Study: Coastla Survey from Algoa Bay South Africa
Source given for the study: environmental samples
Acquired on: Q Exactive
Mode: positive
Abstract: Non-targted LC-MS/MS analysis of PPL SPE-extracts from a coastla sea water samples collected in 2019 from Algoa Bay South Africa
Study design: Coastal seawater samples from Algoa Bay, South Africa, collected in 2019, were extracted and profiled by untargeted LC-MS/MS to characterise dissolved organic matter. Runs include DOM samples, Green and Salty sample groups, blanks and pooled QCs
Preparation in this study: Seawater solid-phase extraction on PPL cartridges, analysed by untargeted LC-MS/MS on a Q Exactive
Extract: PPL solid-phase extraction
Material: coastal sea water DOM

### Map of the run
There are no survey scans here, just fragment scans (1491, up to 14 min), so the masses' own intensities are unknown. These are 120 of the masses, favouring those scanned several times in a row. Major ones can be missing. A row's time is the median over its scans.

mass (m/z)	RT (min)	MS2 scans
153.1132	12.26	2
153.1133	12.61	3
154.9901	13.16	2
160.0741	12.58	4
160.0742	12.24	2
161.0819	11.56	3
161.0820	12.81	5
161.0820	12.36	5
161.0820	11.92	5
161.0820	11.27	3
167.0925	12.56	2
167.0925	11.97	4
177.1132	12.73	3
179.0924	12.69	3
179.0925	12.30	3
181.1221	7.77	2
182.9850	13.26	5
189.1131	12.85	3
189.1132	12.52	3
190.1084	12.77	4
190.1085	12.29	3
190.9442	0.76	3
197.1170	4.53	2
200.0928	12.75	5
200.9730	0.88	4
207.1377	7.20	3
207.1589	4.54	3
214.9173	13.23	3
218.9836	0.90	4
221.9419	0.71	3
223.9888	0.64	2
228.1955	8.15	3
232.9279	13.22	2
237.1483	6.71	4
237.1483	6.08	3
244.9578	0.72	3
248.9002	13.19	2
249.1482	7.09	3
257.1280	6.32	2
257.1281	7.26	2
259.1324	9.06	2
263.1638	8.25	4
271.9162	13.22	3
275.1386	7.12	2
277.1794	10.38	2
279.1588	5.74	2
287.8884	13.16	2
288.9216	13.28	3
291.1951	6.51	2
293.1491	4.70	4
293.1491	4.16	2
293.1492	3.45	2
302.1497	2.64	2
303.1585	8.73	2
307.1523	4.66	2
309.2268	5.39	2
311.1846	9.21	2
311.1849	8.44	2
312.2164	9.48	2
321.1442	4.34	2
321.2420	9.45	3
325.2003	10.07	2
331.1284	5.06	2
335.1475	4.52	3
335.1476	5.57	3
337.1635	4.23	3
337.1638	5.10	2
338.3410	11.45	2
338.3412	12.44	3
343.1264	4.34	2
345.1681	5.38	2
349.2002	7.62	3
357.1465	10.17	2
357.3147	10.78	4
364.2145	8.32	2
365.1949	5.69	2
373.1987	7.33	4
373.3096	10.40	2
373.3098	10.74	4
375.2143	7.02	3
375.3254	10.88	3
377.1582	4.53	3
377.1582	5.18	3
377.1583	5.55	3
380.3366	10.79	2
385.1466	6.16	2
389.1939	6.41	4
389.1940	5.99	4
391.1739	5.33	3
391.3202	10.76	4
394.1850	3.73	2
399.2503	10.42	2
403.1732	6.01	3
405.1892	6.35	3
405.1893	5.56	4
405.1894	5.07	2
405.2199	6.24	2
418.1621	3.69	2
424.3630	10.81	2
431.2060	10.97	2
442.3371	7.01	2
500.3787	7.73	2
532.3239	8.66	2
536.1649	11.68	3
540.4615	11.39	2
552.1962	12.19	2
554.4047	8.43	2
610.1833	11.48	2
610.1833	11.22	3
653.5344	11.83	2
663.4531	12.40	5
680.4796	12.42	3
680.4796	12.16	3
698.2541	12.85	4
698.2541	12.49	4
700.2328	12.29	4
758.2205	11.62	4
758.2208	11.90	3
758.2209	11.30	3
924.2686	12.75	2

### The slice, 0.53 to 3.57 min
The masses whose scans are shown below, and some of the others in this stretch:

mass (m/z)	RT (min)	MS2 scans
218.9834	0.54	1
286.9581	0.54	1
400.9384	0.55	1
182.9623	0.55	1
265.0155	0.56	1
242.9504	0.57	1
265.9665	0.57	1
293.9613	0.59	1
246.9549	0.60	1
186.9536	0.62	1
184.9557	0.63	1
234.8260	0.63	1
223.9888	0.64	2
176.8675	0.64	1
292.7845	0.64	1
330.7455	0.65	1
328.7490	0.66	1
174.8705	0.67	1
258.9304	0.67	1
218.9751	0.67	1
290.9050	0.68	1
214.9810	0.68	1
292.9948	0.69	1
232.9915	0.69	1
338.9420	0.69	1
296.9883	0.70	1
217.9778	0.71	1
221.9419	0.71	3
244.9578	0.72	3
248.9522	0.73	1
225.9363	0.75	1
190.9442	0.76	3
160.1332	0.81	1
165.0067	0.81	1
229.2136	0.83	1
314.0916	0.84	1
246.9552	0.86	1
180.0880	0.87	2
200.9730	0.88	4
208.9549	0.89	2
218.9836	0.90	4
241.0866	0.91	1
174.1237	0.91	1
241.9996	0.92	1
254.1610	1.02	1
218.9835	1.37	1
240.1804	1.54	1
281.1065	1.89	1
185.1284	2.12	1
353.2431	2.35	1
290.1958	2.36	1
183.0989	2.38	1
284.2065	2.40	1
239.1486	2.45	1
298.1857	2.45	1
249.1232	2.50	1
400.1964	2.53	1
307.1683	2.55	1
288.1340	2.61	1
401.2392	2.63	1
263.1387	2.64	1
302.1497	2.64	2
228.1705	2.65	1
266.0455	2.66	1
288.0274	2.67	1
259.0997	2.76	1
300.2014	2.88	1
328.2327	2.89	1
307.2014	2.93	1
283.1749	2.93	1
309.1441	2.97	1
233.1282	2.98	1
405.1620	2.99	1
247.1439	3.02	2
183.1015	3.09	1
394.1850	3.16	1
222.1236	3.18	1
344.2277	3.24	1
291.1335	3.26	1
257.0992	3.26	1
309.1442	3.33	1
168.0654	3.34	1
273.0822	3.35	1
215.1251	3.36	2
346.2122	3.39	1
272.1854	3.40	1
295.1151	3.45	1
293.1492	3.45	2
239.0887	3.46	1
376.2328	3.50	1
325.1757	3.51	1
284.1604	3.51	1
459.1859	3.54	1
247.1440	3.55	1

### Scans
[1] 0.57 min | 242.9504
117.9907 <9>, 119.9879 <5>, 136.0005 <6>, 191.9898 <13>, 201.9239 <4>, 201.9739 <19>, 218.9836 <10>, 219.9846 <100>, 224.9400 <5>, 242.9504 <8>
Likely inorganic or metal-containing ion.

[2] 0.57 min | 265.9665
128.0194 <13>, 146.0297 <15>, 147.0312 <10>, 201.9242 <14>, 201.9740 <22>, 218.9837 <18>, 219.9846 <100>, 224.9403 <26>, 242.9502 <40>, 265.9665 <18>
Likely inorganic or metal-containing ion.

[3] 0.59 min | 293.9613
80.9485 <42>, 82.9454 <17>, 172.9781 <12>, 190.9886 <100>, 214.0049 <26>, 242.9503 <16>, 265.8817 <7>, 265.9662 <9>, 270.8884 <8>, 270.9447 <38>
Likely inorganic or metal-containing ion.

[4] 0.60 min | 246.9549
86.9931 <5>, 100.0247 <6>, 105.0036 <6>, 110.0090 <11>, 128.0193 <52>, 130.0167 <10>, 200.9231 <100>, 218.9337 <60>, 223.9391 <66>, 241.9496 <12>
Likely inorganic or metal-containing ion.

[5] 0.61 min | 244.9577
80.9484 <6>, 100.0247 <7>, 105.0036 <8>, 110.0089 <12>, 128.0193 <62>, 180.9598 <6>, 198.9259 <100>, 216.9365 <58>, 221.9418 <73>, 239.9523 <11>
Likely inorganic or metal-containing ion.

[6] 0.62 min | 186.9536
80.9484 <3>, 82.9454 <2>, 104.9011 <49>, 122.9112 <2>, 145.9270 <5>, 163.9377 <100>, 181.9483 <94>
Likely inorganic or metal-containing ion.

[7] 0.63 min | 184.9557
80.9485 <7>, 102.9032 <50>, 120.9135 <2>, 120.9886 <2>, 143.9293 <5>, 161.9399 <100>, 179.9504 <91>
Likely inorganic or metal-containing ion.

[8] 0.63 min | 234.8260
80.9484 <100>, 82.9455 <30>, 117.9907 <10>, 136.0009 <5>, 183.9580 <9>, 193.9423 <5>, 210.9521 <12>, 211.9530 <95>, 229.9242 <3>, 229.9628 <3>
Likely inorganic or metal-containing ion.

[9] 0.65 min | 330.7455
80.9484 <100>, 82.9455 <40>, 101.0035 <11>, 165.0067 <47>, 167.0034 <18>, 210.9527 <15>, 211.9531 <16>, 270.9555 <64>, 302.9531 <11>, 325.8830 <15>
Likely inorganic or metal-containing ion.

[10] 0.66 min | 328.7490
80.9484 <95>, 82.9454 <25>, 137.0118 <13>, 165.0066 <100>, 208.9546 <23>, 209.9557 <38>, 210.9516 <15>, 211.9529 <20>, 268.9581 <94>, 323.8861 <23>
Likely inorganic or metal-containing ion.

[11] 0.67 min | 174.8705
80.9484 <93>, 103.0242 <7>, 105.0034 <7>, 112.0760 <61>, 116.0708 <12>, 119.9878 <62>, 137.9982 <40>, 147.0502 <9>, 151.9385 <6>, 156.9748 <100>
No formula scored well. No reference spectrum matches.

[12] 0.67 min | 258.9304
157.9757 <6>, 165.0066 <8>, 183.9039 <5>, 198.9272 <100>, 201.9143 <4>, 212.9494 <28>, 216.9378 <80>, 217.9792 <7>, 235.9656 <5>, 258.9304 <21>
Likely inorganic or metal-containing ion.

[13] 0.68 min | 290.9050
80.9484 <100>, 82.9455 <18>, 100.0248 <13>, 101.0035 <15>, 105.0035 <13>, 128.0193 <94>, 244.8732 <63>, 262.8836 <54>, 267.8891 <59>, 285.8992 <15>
Likely inorganic or metal-containing ion.

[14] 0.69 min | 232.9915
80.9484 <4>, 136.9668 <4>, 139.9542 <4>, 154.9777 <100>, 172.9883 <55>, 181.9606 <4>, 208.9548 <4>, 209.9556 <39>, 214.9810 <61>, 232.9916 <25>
Likely inorganic or metal-containing ion.

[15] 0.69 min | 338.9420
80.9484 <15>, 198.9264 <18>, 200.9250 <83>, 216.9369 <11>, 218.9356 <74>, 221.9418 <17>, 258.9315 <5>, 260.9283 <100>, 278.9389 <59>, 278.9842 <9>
Likely inorganic or metal-containing ion.

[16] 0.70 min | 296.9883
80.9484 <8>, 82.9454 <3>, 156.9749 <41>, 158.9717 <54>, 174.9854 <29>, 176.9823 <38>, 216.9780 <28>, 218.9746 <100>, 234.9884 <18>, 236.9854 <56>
Likely inorganic or metal-containing ion.

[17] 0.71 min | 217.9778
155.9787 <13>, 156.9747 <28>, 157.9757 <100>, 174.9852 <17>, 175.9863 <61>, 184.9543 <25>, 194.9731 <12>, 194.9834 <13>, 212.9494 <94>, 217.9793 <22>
Likely inorganic or metal-containing ion.

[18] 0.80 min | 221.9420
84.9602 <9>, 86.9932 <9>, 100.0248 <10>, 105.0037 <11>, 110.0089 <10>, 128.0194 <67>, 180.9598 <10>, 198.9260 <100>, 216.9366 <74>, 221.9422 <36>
Likely metal adduct ion.

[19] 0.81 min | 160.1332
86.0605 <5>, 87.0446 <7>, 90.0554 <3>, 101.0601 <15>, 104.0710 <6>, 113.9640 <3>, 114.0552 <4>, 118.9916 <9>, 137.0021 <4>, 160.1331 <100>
Ion formula probably C8H18NO2+.
Annotated peaks:
- 86.0605 = C4H8NO+ loss of C4H10O
- 87.0446 = C4H7O2+ loss of C4H11N
- 90.0554 = C3H8NO2+ loss of C5H10
- 101.0601 = C5H9O2+ loss of C3H9N
- 104.0710 = C4H10NO2+ loss of C4H8
- 160.1331 = C8H18NO2+ (precursor)

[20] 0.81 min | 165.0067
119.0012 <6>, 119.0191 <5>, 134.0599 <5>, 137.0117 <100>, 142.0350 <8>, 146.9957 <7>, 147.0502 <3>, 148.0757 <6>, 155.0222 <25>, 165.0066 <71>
Probably not a sample metabolite as such: calcium adduct ion, CaC3H9O5+.

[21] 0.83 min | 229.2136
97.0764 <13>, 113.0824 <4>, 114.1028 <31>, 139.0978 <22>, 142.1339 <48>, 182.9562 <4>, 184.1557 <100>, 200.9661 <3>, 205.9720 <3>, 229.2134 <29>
Mass differences fit C2H7N to 184.1557. Small ions: 142.1339 C7H16N3+, 114.1028 C5H12N3+. No formula scored well. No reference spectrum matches.

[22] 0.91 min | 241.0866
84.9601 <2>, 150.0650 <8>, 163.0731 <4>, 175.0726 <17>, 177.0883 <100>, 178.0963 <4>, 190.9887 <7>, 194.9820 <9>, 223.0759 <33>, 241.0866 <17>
Mass differences fit H2O to 223.0759. No formula scored well. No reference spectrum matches.

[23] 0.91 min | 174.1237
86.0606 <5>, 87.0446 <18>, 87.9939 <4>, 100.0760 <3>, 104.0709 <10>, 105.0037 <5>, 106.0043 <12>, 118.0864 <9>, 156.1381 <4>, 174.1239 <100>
Ion formula probably C7H16N3O2+. Class: Carboxylic acids and derivatives.
Annotated peaks:
- 86.0606 = C4H8NO+ loss of C3H8N2O
- 87.0446 = C4H7O2+ loss of C3H9N3
- 100.0760 = C5H10NO+ loss of C2H6N2O
- 104.0709 = C4H10NO2+ loss of C3H6N2
- 118.0864 = C5H12NO2+ loss of C2H4N2
- 174.1239 = C7H16N3O2+ (precursor)

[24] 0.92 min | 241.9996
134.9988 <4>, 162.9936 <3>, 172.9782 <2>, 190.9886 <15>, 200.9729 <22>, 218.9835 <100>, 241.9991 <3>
Likely inorganic or metal-containing ion.

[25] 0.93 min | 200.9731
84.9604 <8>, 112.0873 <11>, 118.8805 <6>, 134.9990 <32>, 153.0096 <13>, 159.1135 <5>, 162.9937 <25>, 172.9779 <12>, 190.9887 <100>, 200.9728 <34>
Probably not a sample metabolite as such: calcium adduct ion, CaC8H3NO3+.

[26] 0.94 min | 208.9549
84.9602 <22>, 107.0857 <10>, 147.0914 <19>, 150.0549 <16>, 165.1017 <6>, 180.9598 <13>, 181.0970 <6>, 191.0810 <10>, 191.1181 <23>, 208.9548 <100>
Mass differences fit CO to 180.9598. No formula scored well. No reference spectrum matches.

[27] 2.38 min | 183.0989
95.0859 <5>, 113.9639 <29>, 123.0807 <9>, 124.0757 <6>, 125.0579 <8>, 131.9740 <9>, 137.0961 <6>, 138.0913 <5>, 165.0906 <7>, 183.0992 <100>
The ion is C6H11N6O+.

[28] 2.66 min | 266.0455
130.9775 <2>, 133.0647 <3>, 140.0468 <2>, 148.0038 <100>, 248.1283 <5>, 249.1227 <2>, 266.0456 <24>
Ion formula probably C10H13NNaO4S+.

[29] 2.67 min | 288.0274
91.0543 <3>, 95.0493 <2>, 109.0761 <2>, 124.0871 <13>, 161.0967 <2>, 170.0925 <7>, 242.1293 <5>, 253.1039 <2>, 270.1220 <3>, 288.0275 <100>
Small ions: 109.0761 C6H9N2+, 95.0493 C6H7O+, 91.0543 C7H7+. No formula scored well. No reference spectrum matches.

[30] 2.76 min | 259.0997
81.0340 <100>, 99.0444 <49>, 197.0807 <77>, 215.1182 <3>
Candidate ion formulas, none certain: C12H19O4S+, score 0.76. If right, neutral C12H18O4S, [M+H]+. Under C12H19O4S+: assigned ions: 197.0807 C10H13O4+, 99.0444 C5H7O2+, 81.0340 C5H5O+. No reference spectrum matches.

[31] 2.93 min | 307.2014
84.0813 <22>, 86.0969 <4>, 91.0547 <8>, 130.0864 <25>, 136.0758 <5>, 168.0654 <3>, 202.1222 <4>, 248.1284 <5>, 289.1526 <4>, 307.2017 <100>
C17H27N2O3+; most likely C17H27N2O3 as [M]+. No structure assigned.
Annotated peaks:
- 84.0813 = C5H10N+
- 86.0969 = C5H12N+
- 91.0547 = C7H7+
- 130.0864 = C6H12NO2+
- 136.0758 = C8H10NO+
- 168.0654 = C8H10NO3+
- 202.1222 = C13H16NO+
- 248.1284 = C14H18NO3+ loss of C3H9N
- 307.2017 = C17H27N2O3+ (precursor)
Chance of each structure for C17H27N2O3 [M]+:
- C[N+](C)(C)CCCCC(NC(=O)Cc1ccccc1)C(=O)O (in silico) 0.19
- something else 0.81

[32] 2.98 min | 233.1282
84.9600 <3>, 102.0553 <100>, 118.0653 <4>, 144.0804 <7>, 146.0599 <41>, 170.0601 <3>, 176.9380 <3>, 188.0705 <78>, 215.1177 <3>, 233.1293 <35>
Likely 2-(dimethylamino)-3-(1H-indol-3-yl)propanoic acid, CN(C)C(Cc1c[nH]c2ccccc12)C(=O)O (C13H16N2O2, [M+H]+). Class: Indoles and derivatives.
Annotated peaks:
- 102.0553 = C4H8NO2+ (*C(C(=O)O)N(C)C)
- 118.0653 = C8H8N+ (*c1c[nH]c2ccccc12)
- 144.0804 = C10H10N+ loss of C3H7NO2
- 146.0599 = C9H8NO+ loss of C4H9NO
- 188.0705 = C11H10NO2+ loss of C2H7N
- 233.1293 = C13H17N2O2+ (precursor)
Chance of each structure for C13H16N2O2 [M+H]+:
- 2-(dimethylamino)-3-(1H-indol-3-yl)propanoic acid, CN(C)C(Cc1c[nH]c2ccccc12)C(=O)O 0.77
- something else 0.23

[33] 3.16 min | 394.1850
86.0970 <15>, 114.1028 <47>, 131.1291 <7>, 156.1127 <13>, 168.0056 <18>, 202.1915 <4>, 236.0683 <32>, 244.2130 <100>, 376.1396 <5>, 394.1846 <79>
Small ions: 131.1291 C5H15N4+, 114.1028 C5H12N3+, 86.0970 C5H12N+. No formula scored well. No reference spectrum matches.

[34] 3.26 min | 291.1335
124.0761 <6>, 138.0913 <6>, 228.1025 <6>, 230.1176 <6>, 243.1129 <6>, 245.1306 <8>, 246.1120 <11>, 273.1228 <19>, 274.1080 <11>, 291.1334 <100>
The ion is C15H19N2O4+.
Annotated peaks:
- 124.0761 = C7H10NO+
- 138.0913 = C8H12NO+
- 228.1025 = C14H14NO2+ loss of CH5NO2
- 230.1176 = C14H16NO2+ loss of CH3NO2
- 243.1129 = C14H15N2O2+ loss of CH4O2
- 246.1120 = C14H16NO3+ loss of CH3NO
- 274.1080 = C15H16NO4+ loss of NH3
- 291.1334 = C15H19N2O4+ (precursor)

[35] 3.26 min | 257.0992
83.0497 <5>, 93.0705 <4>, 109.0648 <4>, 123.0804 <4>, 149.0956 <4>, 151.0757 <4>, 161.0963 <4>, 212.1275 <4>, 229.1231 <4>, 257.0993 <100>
Ion formula probably C10H18NaO6+. This ion alone may not settle the call.
Annotated peaks:
- 83.0497 = C5H7O+
- 93.0705 = C7H9+
- 109.0648 = C7H9O+
- 123.0804 = C8H11O+
- 151.0757 = C9H11O2+
- 257.0993 = C10H18NaO6+ (precursor)

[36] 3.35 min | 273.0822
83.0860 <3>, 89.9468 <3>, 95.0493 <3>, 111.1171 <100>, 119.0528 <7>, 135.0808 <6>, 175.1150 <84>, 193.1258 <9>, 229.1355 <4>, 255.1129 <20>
Candidate ion formulas, none certain: C9H21O5S2+, score 0.13. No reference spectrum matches.

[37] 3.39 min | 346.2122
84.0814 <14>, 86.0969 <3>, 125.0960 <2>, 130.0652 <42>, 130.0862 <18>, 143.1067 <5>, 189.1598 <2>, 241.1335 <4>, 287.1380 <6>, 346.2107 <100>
Candidate ion formulas, none certain: C19H28N3O3+, score 0.72. If right, neutral C19H27N3O3, [M+H]+. Under C19H28N3O3+: peaks explained: 241.1335 C15H17N2O+, 189.1598 C9H21N2O2+, 143.1067 C8H15O2+, 130.0862 C6H12NO2+, 130.0652 C9H8N+, 125.0960 C8H13O+, 86.0969 C5H12N+, 84.0814 C5H10N+. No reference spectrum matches.

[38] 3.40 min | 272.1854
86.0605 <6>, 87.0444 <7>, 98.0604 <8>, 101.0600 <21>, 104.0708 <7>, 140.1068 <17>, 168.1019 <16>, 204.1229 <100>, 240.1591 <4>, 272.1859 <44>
Ion formula probably C14H26NO4+.
Annotated peaks:
- 86.0605 = C4H8NO+
- 87.0444 = C4H7O2+
- 98.0604 = C5H8NO+
- 101.0600 = C5H9O2+
- 104.0708 = C4H10NO2+
- 140.1068 = C8H14NO+
- 168.1019 = C9H14NO2+
- 204.1229 = C9H18NO4+ loss of C5H8
- 272.1859 = C14H26NO4+ (precursor)

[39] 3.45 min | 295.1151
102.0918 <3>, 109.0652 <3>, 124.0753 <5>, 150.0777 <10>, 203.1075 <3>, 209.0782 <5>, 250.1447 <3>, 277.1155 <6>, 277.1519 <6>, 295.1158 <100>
Small ions: 150.0777 C6H8N5+, 109.0652 C7H9O+, 102.0918 C5H12NO+. No formula scored well. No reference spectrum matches.

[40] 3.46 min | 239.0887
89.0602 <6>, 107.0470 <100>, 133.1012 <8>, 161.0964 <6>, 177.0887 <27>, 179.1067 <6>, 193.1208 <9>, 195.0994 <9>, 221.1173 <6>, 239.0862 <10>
C10H16NaO5+; most likely C10H16O5 as [M+Na]+. No structure assigned.
Annotated peaks:
- 89.0602 = C4H9O2+
- 107.0470 = C5H8NaO+
- 177.0887 = C9H14NaO2+ loss of CH2O3
- 195.0994 = C9H16NaO3+ loss of CO2

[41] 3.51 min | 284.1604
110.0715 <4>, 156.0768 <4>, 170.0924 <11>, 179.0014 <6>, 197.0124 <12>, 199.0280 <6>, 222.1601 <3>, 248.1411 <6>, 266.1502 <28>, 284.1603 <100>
Ion formula probably C13H22N3O4+. A better scan would help confirm this.
Annotated peaks:
- 110.0715 = C5H8N3+
- 156.0768 = C6H10N3O2+
- 170.0924 = C7H12N3O2+
- 222.1601 = C12H20N3O+ loss of CH2O3
- 266.1502 = C13H20N3O3+ loss of H2O
- 284.1603 = C13H22N3O4+ (precursor)

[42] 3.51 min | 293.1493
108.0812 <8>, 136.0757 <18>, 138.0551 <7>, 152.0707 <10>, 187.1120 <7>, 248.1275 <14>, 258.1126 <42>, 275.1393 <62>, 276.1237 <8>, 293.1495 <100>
The ion is C15H21N2O4+.
Annotated peaks:
- 108.0812 = C7H10N+
- 136.0757 = C8H10NO+
- 138.0551 = C7H8NO2+
- 152.0707 = C8H10NO2+
- 187.1120 = C13H15O+
- 258.1126 = C15H16NO3+ loss of H2O + NH3
- 275.1393 = C15H19N2O3+ loss of H2O
- 276.1237 = C15H18NO4+ loss of NH3
- 293.1495 = C15H21N2O4+ (precursor)
Chance of each structure for C15H20N2O4 [M+H]+:
- Bripiodionen, CC(C)C1OC(=C2C(=O)C(CC(N)=O)N=C2O)C=CC1C 0.17
- Epiderstatin, CC1CC(C)C(O)=NC1=CC(=O)CC1CC(=O)N=C(O)C1 0.12
- CC1CC(C)C(O)=C(C(=N)CC2CC(=O)NC(=O)C2)C1=O 0.03
- something else 0.68

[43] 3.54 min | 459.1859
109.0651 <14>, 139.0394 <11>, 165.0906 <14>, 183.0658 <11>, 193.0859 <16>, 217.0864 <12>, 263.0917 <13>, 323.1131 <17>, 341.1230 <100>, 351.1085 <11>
Ion formula probably C21H31O11+.
Annotated peaks:
- 109.0651 = C7H9O+
- 139.0394 = C7H7O3+
- 165.0906 = C10H13O2+
- 183.0658 = C9H11O4+
- 193.0859 = C11H13O3+
- 217.0864 = C13H13O3+
- 263.0917 = C14H15O5+
- 323.1131 = C16H19O7+
- 341.1230 = C16H21O8+

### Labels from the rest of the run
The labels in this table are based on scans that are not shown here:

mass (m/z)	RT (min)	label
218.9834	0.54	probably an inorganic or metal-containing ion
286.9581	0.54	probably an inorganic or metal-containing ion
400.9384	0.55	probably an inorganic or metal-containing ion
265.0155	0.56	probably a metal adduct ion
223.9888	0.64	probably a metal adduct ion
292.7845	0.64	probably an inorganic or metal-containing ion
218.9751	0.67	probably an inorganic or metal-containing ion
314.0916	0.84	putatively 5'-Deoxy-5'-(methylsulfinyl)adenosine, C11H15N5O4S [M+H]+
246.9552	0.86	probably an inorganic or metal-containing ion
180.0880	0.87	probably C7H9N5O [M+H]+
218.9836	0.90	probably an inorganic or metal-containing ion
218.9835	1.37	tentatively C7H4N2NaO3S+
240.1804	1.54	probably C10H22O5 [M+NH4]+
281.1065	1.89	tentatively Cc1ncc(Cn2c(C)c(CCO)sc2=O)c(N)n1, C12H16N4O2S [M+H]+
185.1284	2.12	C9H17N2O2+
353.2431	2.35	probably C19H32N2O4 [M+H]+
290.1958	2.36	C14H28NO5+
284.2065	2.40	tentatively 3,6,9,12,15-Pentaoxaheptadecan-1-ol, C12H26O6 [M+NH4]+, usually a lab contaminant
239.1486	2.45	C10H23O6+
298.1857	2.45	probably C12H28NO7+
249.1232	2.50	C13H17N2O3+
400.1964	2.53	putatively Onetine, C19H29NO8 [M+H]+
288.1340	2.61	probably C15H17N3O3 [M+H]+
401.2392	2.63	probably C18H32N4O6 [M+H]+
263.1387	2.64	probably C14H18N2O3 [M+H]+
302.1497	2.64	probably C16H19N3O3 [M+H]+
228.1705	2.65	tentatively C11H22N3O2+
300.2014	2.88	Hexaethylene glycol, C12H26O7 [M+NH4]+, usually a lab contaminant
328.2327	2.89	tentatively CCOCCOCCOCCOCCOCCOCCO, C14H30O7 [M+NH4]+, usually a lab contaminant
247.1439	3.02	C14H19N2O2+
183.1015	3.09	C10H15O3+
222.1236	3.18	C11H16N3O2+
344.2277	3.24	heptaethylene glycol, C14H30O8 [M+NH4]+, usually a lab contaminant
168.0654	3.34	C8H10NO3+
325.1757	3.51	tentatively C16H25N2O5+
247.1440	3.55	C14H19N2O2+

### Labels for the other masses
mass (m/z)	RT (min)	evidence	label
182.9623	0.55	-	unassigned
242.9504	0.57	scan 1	probably an inorganic or metal-containing ion
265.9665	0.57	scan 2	probably an inorganic or metal-containing ion
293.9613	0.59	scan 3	probably an inorganic or metal-containing ion
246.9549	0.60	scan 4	probably an inorganic or metal-containing ion
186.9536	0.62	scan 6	probably an inorganic or metal-containing ion
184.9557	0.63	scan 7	probably an inorganic or metal-containing ion
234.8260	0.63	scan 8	probably an inorganic or metal-containing ion
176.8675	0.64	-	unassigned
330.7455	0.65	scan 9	probably an inorganic or metal-containing ion
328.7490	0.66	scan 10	probably an inorganic or metal-containing ion
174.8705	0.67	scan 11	unassigned
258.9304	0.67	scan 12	probably an inorganic or metal-containing ion
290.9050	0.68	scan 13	probably an inorganic or metal-containing ion
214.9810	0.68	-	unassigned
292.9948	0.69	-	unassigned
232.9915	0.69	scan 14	probably an inorganic or metal-containing ion
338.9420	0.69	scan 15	probably an inorganic or metal-containing ion
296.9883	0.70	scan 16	probably an inorganic or metal-containing ion
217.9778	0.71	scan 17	probably an inorganic or metal-containing ion
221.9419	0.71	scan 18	probably a metal adduct ion
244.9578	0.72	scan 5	probably an inorganic or metal-containing ion
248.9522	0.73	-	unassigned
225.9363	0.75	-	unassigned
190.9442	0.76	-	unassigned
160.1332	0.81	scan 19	tentatively C8H18NO2+
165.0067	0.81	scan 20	probably a calcium adduct ion
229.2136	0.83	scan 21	unassigned
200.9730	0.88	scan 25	probably a calcium adduct ion
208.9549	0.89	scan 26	unassigned
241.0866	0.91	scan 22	unassigned
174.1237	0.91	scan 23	tentatively C7H16N3O2+
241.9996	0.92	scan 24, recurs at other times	probably an inorganic or metal-containing ion (perhaps background, or a peak's tail)
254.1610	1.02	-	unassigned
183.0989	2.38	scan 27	probably C6H11N6O+
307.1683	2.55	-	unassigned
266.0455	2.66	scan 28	tentatively C10H13NNaO4S+
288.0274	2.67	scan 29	unassigned
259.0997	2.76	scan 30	unassigned
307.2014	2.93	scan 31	probably C17H27N2O3 [M]+
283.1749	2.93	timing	probably [M+H]+ of the molecule that gives 300.2014 (Hexaethylene glycol), usually a lab contaminant
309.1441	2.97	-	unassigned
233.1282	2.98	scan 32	likely 2-(dimethylamino)-3-(1H-indol-3-yl)propanoic acid, C13H16N2O2 [M+H]+
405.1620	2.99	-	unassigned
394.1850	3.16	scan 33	unassigned
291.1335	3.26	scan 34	C15H19N2O4+
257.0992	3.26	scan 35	tentatively C10H18NaO6+
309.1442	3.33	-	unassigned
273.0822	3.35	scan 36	unassigned
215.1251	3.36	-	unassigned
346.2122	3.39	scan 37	unassigned
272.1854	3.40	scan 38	tentatively C14H26NO4+
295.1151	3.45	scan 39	unassigned
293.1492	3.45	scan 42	C15H21N2O4+
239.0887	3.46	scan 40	probably C10H16O5 [M+Na]+
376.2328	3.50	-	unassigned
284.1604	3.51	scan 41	tentatively C13H22N3O4+
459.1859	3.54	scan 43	tentatively C21H31O11+

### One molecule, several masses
- At 2.88 min, 2 masses probably come from one molecule, Hexaethylene glycol (C12H26O7), usually a lab contaminant: 300.2014 [M+NH4]+ and 283.1749 [M+H]+.